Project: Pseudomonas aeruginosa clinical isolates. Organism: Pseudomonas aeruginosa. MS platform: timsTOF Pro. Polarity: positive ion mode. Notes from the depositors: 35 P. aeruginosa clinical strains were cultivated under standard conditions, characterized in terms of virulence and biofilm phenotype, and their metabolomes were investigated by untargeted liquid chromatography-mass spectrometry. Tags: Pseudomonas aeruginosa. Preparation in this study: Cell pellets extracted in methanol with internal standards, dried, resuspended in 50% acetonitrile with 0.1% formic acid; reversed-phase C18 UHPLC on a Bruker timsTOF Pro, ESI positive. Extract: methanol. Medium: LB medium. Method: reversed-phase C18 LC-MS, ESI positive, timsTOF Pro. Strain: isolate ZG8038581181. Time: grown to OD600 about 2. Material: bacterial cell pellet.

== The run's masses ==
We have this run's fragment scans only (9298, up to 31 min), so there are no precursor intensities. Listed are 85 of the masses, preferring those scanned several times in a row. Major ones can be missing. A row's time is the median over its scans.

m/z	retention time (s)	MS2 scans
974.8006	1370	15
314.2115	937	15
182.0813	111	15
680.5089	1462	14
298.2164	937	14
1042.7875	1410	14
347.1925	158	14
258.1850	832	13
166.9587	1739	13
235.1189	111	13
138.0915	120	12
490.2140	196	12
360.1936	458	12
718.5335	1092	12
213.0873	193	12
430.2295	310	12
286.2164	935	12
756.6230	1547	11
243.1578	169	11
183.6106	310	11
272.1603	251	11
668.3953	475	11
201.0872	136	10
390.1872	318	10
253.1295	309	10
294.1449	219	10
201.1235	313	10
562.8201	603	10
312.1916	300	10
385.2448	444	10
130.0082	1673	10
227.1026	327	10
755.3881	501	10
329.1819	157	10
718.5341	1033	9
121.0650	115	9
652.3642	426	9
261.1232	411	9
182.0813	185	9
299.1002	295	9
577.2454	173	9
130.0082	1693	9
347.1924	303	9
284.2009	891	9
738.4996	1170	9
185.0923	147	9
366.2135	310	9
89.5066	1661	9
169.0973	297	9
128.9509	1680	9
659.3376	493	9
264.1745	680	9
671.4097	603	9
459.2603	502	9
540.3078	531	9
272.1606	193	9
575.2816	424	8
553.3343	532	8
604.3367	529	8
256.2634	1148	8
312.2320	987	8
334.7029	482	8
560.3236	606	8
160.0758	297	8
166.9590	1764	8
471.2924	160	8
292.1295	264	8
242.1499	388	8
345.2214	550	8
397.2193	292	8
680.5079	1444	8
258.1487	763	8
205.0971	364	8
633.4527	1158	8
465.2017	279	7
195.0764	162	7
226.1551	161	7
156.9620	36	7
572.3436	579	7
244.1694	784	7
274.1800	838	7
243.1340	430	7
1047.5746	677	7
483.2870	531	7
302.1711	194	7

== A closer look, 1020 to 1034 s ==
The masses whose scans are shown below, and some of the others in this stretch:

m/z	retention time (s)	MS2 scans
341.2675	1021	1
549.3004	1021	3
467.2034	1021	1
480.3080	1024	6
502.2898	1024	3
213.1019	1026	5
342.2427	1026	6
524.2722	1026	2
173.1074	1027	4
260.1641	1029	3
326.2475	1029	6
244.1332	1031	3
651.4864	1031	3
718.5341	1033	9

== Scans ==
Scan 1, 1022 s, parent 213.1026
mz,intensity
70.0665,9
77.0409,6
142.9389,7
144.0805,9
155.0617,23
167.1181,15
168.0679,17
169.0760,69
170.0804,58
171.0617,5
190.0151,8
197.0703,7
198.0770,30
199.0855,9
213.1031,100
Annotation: Composition C13H13N2O+; not identified further. A better scan would help confirm this.

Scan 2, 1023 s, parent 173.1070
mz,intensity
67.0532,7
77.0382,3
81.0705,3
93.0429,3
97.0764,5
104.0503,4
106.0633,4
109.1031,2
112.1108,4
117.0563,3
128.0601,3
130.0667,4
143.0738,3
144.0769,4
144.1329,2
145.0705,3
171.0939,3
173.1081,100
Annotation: Ion formula probably C11H13N2+.

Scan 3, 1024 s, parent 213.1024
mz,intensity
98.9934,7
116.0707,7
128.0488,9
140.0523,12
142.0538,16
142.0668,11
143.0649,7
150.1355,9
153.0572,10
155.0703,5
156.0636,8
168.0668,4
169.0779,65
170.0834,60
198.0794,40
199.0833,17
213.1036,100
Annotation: Composition C13H13N2O+; not identified further. A better scan would help confirm this.

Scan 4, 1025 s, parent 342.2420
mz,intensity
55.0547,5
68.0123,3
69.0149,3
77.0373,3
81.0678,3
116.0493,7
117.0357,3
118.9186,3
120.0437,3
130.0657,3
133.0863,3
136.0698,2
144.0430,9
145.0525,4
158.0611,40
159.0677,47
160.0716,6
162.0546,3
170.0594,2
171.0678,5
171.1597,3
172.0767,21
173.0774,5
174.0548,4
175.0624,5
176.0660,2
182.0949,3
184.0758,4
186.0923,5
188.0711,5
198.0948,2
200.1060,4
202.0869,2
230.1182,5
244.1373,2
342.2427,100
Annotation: C22H32NO2+; most likely C22H31NO2 as [M+H]+. No structure assigned. Confidence 0.92. Class: Quinolines and derivatives.

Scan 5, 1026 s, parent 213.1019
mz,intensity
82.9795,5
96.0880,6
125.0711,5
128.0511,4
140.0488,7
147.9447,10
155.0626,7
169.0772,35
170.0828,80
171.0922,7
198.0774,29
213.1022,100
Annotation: Composition C13H13N2O+; not identified further. A better scan would help confirm this.

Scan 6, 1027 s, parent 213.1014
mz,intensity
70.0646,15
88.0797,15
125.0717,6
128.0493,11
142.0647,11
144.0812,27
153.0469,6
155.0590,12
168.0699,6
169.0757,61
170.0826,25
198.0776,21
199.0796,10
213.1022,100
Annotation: [M+H]+ of C13H12N2O, probably Harmine, COc1ccc2c(c1)[nH]c1c(C)nccc12. Confidence 0.84. Class: Harmala alkaloids.
Ranked candidates for C13H12N2O [M+H]+:
  Harmine, COc1ccc2c(c1)[nH]c1c(C)nccc12 84%
  none of these 16%

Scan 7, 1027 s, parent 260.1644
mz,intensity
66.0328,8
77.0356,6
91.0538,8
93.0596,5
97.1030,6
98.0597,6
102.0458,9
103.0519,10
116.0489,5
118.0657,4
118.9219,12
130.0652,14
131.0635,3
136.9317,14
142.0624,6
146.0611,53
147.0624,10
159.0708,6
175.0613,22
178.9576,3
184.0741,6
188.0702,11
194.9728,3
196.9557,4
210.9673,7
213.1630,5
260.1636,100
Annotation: Likely 2-heptyl-3-hydroxy-4(1H)-Quinolone, CCCCCCCc1nc2ccccc2c(O)c1O or a close isomer (C16H21NO2, [M+H]+).

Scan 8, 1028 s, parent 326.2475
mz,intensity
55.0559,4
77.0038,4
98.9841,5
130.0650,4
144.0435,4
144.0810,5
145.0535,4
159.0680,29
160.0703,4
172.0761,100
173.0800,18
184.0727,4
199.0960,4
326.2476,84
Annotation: C22H32NO+; most likely C22H31NO as [M+H]+. No structure assigned. A better scan would help confirm this. Confidence 0.80.
Ranked candidates for C22H31NO [M+H]+:
  2-[(Z)-dodec-7-enyl]-1-methylquinolin-4-one, CCCCC=CCCCCCCc1cc(=O)c2ccccc2n1C 6%
  2-[(Z)-dodec-5-enyl]-1-methylquinolin-4-one, CCCCCCC=CCCCCc1cc(=O)c2ccccc2n1C 4%
  none of these 90%

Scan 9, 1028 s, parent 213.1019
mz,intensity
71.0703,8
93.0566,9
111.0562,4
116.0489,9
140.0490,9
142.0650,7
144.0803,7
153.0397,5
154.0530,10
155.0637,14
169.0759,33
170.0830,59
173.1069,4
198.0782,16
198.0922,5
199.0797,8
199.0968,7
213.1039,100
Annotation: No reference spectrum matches. No confident formula. Small ions: 173.1069 C11H13N2+, 144.0803 C10H10N+, 142.0650 C10H8N+, 116.0489 C8H6N+.

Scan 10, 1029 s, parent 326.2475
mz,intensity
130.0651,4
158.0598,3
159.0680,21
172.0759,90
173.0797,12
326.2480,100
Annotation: C22H32NO+; most likely C22H31NO as [M+H]+. No structure assigned. Confidence 0.95.

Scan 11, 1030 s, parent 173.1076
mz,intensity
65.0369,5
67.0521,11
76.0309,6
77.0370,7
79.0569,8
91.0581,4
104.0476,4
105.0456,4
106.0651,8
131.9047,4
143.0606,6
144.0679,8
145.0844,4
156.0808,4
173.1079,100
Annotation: Ion formula probably C11H13N2+.

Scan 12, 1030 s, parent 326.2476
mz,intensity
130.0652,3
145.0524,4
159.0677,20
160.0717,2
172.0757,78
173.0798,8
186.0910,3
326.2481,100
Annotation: Composition C22H32NO+; not identified further. Confidence 1.00. Class: Quinolines and derivatives.

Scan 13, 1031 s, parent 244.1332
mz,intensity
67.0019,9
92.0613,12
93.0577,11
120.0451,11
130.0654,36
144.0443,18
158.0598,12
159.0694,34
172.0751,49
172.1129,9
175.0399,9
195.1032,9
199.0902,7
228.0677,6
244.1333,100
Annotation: C15H18NO2+; most likely C15H17NO2 as [M+H]+. No structure assigned. Confidence 0.90.

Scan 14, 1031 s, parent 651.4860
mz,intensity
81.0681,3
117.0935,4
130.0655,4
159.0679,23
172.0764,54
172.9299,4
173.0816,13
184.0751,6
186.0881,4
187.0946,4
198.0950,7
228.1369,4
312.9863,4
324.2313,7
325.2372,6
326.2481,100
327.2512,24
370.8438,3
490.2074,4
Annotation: Appears at about the same time as scan 8, and the two masses fit one molecule, C22H31NO, as [M+H]+ there and [2M+H]+ here. So this ion is probably C44H63N2O2+.

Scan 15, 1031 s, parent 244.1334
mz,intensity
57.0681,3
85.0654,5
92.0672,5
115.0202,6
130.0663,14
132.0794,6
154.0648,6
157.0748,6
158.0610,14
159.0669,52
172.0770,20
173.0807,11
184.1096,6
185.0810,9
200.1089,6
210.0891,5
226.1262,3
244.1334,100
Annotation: Ion formula probably C15H18NO2+.

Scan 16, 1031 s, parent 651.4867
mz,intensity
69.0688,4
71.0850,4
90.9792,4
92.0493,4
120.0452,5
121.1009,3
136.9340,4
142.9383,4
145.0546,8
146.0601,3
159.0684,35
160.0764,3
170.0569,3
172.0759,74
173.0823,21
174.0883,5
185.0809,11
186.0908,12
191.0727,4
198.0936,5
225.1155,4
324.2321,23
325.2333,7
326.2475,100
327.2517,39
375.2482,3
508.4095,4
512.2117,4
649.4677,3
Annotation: Elutes with scan 8, and together they fit one molecule, C22H31NO, as [M+H]+ there and [2M+H]+ here. The ion is then C44H63N2O2+.

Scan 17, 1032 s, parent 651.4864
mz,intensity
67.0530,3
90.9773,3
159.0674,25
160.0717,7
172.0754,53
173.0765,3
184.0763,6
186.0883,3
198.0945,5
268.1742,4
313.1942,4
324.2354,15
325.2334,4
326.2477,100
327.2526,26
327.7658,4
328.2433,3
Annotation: Elutes with scan 8, and together they fit one molecule, C22H31NO, as [M+H]+ there and [2M+H]+ here. The ion is then C44H63N2O2+.

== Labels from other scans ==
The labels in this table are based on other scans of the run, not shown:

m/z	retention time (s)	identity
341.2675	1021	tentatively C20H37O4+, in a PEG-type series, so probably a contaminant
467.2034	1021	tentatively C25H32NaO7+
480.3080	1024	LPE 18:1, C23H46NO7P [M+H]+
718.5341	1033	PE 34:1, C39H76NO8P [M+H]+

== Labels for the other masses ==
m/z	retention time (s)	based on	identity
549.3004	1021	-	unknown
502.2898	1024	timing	probably [M+Na]+ of the molecule that gives 480.3080 (LPE 18:1)
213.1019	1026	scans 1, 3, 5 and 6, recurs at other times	likely Harmine, C13H12N2O [M+H]+ (perhaps background, or a peak's tail)
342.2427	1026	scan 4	probably C22H31NO2 [M+H]+
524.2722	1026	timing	probably [M+2Na-H]+ of the molecule that gives 480.3080 (LPE 18:1)
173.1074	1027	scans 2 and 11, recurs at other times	tentatively C11H13N2+ (perhaps background, or a peak's tail)
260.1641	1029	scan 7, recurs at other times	likely 2-heptyl-3-hydroxy-4(1H)-Quinolone or an isomer, C16H21NO2 [M+H]+ (perhaps background, or a peak's tail)
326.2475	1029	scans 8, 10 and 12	probably C22H31NO [M+H]+
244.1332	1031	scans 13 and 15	probably C15H17NO2 [M+H]+
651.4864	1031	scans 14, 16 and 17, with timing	probably [2M+H]+ of the molecule that gives 326.2475 (C22H31NO)

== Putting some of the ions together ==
- At 1024 s, 3 masses probably come from one molecule, LPE 18:1 (C23H46NO7P): 480.3080 [M+H]+, 502.2898 [M+Na]+ and 524.2722 [M+2Na-H]+.
- At 1029 s, 2 masses probably come from one molecule, C22H31NO: 326.2475 [M+H]+ and 651.4864 [2M+H]+.